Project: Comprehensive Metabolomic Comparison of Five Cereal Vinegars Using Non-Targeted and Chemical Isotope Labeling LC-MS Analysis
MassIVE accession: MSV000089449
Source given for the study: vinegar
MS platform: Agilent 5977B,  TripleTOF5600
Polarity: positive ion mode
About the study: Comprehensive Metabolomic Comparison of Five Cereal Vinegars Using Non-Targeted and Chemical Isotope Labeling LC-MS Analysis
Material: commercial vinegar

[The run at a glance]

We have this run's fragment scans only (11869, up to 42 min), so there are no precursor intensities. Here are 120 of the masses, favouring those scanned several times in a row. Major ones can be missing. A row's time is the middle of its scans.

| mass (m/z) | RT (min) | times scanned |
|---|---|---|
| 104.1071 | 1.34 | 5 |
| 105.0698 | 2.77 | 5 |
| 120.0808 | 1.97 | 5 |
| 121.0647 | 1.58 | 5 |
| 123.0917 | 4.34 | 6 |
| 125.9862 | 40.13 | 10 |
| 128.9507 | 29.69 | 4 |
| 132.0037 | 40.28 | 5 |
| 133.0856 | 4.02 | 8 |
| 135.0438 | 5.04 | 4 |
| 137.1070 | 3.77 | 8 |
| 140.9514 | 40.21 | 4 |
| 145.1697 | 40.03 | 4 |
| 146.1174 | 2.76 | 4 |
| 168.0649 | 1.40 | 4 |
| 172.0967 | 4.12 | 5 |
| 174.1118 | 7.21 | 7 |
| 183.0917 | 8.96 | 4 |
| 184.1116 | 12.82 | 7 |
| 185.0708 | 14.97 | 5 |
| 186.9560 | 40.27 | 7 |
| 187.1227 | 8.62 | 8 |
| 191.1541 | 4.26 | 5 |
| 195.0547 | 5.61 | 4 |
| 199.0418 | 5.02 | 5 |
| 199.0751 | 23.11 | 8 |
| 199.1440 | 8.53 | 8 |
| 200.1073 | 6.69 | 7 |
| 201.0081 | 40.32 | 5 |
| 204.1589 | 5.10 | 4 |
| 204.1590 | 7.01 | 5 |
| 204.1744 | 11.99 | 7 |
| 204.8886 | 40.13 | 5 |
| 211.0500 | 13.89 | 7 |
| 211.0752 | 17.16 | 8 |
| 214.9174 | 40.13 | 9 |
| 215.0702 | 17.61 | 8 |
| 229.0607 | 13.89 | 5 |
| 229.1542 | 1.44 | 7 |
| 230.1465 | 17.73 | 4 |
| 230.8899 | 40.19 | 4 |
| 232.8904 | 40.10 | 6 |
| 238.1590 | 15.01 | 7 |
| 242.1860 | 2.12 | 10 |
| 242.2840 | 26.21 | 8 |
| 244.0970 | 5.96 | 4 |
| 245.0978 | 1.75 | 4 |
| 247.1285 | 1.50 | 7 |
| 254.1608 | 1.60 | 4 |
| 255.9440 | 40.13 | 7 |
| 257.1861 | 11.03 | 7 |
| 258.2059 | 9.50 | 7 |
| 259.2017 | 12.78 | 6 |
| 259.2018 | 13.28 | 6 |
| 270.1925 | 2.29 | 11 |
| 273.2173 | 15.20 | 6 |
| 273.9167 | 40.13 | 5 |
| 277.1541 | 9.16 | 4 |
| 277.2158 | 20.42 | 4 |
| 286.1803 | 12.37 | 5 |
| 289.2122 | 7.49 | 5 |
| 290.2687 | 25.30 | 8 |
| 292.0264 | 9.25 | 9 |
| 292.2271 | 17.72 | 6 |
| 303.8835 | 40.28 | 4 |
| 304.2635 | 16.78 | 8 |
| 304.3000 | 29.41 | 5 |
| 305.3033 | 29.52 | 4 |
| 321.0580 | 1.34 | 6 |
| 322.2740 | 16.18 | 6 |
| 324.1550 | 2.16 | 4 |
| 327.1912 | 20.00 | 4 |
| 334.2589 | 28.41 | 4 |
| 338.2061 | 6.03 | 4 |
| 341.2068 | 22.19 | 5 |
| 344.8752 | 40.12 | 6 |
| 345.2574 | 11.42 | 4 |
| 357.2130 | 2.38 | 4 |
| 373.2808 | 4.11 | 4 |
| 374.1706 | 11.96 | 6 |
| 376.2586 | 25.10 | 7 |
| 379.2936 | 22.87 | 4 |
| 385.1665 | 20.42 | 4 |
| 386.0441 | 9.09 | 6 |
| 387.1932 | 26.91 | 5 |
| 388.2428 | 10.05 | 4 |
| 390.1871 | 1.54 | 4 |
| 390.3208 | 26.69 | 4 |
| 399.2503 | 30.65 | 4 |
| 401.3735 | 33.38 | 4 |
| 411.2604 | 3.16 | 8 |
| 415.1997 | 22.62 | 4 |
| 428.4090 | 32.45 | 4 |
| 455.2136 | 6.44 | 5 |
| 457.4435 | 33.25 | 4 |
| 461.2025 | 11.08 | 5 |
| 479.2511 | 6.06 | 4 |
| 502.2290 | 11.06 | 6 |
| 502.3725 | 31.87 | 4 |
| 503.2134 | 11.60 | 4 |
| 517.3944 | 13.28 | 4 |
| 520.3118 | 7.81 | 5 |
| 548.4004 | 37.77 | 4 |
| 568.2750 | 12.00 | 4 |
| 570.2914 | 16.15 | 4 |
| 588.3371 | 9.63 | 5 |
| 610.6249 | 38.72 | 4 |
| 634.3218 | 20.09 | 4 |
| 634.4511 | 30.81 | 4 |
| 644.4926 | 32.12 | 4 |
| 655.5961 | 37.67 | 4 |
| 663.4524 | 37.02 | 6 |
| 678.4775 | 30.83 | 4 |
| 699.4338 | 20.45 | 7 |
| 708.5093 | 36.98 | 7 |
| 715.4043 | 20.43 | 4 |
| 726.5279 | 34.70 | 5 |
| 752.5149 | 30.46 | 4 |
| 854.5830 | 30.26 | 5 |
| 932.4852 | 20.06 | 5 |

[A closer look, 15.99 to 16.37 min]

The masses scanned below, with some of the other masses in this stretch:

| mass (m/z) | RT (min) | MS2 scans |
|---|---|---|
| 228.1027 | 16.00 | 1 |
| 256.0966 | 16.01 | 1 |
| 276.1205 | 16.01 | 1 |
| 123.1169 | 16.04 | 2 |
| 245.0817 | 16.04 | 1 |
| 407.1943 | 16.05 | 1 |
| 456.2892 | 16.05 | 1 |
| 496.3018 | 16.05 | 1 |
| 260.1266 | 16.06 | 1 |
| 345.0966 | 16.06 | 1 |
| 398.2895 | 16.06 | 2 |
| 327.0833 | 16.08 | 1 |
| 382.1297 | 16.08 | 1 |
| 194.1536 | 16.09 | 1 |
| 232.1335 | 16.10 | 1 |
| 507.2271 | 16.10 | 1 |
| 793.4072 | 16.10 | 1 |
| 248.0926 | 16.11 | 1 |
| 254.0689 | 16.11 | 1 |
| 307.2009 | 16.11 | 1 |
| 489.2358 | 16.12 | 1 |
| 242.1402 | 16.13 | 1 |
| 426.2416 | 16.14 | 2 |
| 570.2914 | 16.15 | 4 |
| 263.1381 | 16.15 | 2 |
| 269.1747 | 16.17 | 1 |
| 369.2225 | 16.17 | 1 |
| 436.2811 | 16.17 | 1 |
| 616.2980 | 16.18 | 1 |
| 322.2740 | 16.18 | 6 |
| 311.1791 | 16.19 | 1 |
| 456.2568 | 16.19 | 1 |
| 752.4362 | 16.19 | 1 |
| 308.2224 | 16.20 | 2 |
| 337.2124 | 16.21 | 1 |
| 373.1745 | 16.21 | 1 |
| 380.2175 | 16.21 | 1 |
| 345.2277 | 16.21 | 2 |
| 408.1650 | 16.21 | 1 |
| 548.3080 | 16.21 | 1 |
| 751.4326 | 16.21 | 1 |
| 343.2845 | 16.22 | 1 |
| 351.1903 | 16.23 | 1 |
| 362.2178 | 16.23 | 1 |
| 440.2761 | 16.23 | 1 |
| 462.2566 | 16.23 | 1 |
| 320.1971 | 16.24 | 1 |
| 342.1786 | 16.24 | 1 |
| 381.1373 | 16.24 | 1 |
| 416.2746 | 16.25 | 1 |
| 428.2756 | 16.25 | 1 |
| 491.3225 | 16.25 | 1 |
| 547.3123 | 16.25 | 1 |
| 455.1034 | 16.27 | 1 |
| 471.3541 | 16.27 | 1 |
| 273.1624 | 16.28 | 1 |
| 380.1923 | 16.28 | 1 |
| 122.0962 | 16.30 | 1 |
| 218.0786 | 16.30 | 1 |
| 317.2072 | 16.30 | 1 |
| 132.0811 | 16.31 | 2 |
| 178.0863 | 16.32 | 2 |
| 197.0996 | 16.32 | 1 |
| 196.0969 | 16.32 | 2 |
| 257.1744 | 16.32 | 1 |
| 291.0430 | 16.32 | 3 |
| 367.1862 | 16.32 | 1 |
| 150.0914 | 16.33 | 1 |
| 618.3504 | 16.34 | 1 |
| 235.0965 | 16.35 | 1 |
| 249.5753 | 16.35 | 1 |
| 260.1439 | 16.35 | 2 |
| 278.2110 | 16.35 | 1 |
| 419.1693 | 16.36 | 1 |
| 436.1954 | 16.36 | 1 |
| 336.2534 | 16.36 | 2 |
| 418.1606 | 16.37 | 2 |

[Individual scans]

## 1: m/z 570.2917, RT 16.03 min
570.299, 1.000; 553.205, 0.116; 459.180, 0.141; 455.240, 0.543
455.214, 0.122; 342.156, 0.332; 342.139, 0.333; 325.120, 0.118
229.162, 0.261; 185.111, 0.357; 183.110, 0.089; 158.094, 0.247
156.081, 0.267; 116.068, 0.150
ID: Low-mass fragments fit 156.081 C11H10N+. Formula: undetermined. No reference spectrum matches.

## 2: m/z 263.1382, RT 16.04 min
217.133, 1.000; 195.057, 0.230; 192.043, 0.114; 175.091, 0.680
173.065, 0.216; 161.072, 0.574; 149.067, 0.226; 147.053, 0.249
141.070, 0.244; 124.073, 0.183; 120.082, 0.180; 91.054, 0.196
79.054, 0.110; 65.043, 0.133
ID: C14H19N2O3+; most likely C14H18N2O3 as [M+H]+. No structure assigned.

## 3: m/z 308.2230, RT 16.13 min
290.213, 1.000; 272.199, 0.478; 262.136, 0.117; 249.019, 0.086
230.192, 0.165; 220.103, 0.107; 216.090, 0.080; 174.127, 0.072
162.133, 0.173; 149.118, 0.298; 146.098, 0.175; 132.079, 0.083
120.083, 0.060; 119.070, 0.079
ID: Ion formula probably C18H30NO3+. Confidence 0.71.
Peak assignments:
  119.070: C5H11O3+
  149.118: C7H17O3+
  174.127: C12H16N+
  230.192: C16H24N+
  272.199: C18H26NO+
  290.213: C18H28NO2+

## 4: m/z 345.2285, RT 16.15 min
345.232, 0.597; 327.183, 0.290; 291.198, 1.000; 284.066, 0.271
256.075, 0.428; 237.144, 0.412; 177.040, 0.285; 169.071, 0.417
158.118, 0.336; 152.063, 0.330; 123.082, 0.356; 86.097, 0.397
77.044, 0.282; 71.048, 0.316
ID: Neutral losses: 3 H2O to 291.198. Low-mass fragments fit 123.082 C8H11O+, 86.097 C5H12N+. Formula: undetermined. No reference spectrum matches.

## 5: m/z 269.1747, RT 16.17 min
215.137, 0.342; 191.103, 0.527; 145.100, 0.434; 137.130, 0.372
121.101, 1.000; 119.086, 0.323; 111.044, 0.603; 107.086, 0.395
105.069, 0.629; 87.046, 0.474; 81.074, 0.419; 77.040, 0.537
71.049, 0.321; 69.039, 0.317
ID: C15H25O4+; most likely C15H24O4 as [M+H]+. No structure assigned. Confidence 0.76.
Peak assignments:
  71.049: C4H7O+
  77.040: C6H5+
  105.069: C8H9+
  107.086: C8H11+
  111.044: C6H7O2+
  119.086: C9H11+
  121.101: C9H13+
  145.100: C11H13+

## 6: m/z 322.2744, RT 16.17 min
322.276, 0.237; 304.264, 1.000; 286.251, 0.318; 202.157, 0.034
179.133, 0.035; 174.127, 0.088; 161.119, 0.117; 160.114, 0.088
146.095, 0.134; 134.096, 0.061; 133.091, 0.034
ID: C20H36NO2+; most likely C20H35NO2 as [M+H]+. No structure assigned. Confidence 0.99.
Peak assignments:
  134.096: C9H12N+
  174.127: C12H16N+
  286.251: C20H32N+
  304.264: C20H34NO+
  322.276: C20H36NO2+ (precursor)

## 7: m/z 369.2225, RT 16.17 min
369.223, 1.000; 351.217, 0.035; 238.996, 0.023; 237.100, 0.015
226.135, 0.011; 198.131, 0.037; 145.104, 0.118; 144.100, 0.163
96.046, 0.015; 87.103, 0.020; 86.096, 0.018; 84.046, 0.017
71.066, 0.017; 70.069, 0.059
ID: Low-mass fragments fit 96.046 C5H6NO+, 86.096 C5H12N+. Formula: undetermined. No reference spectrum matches.

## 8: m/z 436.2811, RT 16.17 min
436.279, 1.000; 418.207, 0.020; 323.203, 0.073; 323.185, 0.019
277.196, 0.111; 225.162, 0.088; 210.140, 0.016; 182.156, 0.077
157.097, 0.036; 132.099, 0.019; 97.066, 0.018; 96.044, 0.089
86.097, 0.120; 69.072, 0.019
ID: Low-mass fragments fit 97.066 C6H9O+, 86.097 C5H12N+. Formula: undetermined. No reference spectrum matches.

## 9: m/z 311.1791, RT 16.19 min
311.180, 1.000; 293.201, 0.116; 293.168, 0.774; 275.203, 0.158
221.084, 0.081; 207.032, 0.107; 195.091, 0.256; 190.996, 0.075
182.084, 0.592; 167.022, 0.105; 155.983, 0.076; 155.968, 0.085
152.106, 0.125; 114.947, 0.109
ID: Neutral losses: H2O to 293.168, HCl to 275.203. Formula: undetermined. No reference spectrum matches.

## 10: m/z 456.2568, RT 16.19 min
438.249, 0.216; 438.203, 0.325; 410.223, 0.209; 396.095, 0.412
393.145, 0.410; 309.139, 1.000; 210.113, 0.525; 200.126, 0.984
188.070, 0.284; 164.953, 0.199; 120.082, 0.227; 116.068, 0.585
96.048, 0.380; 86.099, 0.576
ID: Neutral losses: H2O to 438.249. Formula: undetermined. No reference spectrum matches.

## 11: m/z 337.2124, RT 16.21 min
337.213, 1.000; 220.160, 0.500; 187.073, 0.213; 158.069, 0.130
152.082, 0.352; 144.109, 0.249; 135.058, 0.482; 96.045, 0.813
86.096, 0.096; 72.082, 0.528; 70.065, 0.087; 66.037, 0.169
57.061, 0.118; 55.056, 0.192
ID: Low-mass fragments fit 86.096 C5H12N+, 72.082 C4H10N+, 70.065 C4H8N+. Formula: undetermined. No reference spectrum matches.

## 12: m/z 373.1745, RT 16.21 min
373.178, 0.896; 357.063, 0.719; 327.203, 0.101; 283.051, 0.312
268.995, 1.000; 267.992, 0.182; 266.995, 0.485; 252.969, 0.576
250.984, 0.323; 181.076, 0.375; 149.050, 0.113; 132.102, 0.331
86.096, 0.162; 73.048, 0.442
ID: Low-mass fragments fit 86.096 C5H12N+. Formula: undetermined. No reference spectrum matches.

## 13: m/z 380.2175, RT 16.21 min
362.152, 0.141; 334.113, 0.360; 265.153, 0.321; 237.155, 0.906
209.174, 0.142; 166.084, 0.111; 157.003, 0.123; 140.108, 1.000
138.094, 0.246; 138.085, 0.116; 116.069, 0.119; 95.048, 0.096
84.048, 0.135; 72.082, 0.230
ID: Low-mass fragments fit 72.082 C4H10N+. Formula: undetermined. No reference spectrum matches.

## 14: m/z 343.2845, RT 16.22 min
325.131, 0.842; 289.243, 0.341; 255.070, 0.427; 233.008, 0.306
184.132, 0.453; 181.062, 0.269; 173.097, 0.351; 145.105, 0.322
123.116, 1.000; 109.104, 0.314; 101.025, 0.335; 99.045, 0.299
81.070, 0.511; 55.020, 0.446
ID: Ion formula probably C20H39O4+.

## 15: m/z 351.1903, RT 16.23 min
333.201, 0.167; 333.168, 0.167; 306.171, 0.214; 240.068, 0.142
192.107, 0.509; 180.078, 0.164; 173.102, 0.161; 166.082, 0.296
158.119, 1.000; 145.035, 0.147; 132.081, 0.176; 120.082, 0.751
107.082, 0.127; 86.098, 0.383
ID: Ion formula probably C18H27N2O5+.

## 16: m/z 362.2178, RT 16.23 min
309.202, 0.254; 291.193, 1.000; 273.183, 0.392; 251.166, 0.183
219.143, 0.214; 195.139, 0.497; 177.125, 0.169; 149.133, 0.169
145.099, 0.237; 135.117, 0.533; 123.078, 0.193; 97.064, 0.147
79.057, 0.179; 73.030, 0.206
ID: Low-mass fragments fit 149.133 C11H17+, 135.117 C10H15+. Formula: undetermined. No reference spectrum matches.

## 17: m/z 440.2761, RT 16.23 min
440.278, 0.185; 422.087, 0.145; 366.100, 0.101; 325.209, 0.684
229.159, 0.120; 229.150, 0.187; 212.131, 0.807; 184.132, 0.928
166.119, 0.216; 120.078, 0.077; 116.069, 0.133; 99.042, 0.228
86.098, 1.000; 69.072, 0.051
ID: Ion formula probably C22H38N3O6+. Confidence 0.81. Class: Carboxylic acids and derivatives.
Peak assignments:
  86.098: C5H12N+
  116.069: C5H10NO2+
  120.078: C3H10N3O2+
  166.119: C5H16N3O3+
  184.132: C10H18NO2+
  229.159: C16H21O+
  440.278: C22H38N3O6+ (precursor)

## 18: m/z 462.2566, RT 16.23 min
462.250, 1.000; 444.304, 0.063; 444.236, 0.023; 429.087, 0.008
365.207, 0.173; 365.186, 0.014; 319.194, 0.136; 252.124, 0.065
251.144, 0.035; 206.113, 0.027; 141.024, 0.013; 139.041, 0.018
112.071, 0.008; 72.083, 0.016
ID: Formula candidates: C28H36N3OS+ 0.10. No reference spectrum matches.

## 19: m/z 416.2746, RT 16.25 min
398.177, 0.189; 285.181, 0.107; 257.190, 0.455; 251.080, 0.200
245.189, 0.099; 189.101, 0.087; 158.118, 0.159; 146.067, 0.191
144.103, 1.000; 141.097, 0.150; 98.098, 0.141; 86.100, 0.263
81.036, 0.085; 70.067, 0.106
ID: Ion formula probably C20H38N3O6+.

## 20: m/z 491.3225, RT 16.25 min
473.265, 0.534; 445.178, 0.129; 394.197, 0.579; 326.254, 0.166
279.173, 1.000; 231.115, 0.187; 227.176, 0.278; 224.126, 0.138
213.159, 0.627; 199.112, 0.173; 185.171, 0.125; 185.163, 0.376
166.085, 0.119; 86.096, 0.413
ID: Ion formula probably C26H43N4O5+.

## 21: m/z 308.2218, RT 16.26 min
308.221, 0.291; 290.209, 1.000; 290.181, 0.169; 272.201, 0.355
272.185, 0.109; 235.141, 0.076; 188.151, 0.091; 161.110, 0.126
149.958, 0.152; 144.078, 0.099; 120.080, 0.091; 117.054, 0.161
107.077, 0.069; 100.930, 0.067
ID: C18H30NO3+; most likely C18H29NO3 as [M+H]+. No structure assigned.

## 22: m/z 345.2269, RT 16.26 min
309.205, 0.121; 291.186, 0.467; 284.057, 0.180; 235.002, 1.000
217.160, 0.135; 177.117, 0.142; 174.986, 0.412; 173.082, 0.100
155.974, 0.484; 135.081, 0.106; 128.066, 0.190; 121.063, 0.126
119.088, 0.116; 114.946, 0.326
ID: Ion formula probably C18H33O6+. The call may need more than this one scan. Much of the strong signal is not assigned to this ion.

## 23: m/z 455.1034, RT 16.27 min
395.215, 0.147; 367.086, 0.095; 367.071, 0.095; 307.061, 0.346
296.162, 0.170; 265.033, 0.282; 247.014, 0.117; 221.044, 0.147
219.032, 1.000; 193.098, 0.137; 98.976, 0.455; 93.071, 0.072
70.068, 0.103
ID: Low-mass fragments fit 93.071 C7H9+. Formula candidates: C15H24N2O12P+ 0.09. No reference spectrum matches.

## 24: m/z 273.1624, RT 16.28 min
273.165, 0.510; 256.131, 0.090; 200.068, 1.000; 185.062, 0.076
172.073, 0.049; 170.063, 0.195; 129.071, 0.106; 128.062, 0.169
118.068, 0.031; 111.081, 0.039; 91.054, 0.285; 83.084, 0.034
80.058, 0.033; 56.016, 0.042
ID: Low-mass fragments fit 129.071 C10H9+, 91.054 C7H7+. Formula: undetermined. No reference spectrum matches.

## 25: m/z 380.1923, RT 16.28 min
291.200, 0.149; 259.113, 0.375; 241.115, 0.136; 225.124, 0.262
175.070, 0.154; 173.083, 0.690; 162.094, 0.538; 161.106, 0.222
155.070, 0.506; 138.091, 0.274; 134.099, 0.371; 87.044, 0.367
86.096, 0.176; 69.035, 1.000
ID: Low-mass fragments fit 87.044 C4H7O2+, 86.096 C5H12N+. Formula: undetermined. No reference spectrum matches.

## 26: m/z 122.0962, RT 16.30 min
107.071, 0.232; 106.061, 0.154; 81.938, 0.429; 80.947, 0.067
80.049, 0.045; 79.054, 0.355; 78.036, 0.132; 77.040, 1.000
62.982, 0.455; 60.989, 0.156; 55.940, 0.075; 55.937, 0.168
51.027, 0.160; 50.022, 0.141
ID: The ion is C8H12N+. Much of the strong signal is not assigned to this ion.

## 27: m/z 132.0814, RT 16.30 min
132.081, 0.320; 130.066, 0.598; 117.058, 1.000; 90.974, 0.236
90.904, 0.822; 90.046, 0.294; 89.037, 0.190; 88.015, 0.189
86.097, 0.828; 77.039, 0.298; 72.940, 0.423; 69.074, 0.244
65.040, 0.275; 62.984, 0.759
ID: The ion is C9H10N+. This scan alone may not settle the call. Much of the strong signal is not assigned to this ion.

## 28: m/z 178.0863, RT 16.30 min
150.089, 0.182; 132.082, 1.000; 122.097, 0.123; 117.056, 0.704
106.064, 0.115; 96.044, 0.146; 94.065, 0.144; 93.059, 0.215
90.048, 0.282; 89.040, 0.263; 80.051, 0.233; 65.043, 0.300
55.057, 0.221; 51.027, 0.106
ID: C10H12NO2+; most likely C10H11NO2 as [M+H]+. No structure assigned.

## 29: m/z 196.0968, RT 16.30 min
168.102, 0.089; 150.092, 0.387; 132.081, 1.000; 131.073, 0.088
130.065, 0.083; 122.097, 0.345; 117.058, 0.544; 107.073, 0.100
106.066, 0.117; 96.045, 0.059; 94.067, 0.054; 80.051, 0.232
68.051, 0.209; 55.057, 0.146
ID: C10H14NO3+; most likely C10H13NO3 as [M+H]+. No structure assigned. Confidence 0.98.
Peak assignments:
  96.045: C5H6NO+
  106.066: C7H8N+
  122.097: C8H12N+
  130.065: C9H8N+
  132.081: C9H10N+
  150.092: C9H12NO+
  168.102: C9H14NO2+

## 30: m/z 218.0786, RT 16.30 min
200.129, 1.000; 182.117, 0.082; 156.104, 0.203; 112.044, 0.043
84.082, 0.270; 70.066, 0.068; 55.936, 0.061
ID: The ion is C10H13NNaO3+. This ion alone may not settle the call. Much of the strong signal is not assigned to this ion.

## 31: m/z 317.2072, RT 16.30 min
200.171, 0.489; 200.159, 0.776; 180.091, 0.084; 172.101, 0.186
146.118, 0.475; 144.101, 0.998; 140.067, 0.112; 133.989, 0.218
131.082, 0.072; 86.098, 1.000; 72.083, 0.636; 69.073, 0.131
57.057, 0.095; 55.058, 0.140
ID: Low-mass fragments fit 146.118 C7H16NO2+, 86.098 C5H12N+. Formula: undetermined. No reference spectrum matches.

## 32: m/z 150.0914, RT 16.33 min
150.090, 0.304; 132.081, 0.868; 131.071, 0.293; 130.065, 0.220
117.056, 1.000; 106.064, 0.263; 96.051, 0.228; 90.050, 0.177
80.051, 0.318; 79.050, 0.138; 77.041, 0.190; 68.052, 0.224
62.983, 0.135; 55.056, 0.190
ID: The ion is C9H12NO+. Possibly formed in the source. Confidence 0.94.
Peak assignments:
  55.056: C4H7+
  106.064: C7H8N+
  132.081: C9H10N+

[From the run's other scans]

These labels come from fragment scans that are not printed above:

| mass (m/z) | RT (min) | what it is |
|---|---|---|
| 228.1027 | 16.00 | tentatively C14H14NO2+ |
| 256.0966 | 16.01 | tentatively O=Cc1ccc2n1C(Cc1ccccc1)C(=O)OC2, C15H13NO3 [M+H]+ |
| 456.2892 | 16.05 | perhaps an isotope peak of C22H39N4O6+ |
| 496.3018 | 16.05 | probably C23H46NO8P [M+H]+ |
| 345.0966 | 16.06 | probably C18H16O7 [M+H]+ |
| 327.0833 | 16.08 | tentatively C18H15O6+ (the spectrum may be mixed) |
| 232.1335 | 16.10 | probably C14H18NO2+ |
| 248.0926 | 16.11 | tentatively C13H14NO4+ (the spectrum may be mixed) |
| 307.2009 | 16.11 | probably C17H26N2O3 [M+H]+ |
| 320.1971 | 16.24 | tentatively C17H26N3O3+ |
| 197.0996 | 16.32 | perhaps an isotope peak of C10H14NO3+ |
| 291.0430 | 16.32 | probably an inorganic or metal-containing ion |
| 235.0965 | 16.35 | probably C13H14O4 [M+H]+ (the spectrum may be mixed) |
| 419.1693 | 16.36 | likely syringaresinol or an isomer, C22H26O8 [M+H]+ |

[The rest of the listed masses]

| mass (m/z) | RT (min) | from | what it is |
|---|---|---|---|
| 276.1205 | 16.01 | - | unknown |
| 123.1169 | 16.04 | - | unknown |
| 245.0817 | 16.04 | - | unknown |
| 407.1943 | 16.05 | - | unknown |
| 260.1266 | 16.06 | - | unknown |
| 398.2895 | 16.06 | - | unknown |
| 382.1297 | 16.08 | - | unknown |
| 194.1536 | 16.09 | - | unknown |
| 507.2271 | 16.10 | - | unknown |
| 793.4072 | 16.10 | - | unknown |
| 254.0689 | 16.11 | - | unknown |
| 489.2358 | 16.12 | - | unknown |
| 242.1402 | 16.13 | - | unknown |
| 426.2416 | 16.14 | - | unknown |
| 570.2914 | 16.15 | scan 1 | unknown |
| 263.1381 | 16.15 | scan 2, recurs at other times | probably C14H18N2O3 [M+H]+ (perhaps background, or a peak's tail) |
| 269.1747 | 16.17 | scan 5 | probably C15H24O4 [M+H]+ |
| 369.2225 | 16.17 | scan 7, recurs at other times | unknown (perhaps background, or a peak's tail) |
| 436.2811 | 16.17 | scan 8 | unknown |
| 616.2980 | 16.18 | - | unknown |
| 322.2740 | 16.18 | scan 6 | probably C20H35NO2 [M+H]+ |
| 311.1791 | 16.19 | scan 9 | unknown |
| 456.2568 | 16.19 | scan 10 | unknown |
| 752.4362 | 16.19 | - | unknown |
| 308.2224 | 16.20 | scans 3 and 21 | probably C18H29NO3 [M+H]+ |
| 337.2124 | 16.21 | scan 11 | unknown |
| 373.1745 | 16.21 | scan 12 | unknown |
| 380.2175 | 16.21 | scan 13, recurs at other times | unknown (perhaps background, or a peak's tail) |
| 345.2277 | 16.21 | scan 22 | tentatively C18H33O6+ (the spectrum may be mixed) |
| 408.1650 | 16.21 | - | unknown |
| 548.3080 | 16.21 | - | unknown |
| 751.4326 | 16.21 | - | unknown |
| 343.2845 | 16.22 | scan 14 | tentatively C20H39O4+ |
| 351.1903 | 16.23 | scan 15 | tentatively C18H27N2O5+ |
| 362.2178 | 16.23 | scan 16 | unknown |
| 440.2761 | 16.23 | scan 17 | tentatively C22H38N3O6+ |
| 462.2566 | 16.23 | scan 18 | unknown |
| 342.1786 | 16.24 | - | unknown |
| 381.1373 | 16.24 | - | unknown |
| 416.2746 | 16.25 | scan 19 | tentatively C20H38N3O6+ |
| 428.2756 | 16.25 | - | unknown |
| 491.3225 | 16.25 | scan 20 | tentatively C26H43N4O5+ |
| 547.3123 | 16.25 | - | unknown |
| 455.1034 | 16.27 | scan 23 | unknown |
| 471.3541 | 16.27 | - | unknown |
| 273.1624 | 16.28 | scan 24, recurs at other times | unknown (perhaps background, or a peak's tail) |
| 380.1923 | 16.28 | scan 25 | unknown |
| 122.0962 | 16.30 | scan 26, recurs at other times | probably C8H12N+ (the spectrum may be mixed) (perhaps background, or a peak's tail) |
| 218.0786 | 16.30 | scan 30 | probably C10H13NNaO3+ (the spectrum may be mixed) |
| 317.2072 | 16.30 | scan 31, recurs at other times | unknown (perhaps background, or a peak's tail) |
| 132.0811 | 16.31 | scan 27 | probably C9H10N+ (the spectrum may be mixed) |
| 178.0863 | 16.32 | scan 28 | probably C10H11NO2 [M+H]+ |
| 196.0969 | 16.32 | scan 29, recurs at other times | probably C10H13NO3 [M+H]+ (perhaps background, or a peak's tail) |
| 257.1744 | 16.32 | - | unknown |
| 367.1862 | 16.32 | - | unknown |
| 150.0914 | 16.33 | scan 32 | probably C9H12NO+ |
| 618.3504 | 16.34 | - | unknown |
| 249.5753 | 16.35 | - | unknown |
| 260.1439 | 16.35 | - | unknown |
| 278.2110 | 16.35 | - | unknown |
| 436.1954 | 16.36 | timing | probably [M+NH4]+ of the molecule that gives 419.1693 (likely syringaresinol or an isomer) |
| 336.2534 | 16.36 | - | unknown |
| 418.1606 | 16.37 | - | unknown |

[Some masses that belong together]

- At 16.36 min, 2 masses probably come from one molecule, likely syringaresinol or an isomer (C22H26O8): 419.1693 [M+H]+ and 436.1954 [M+NH4]+.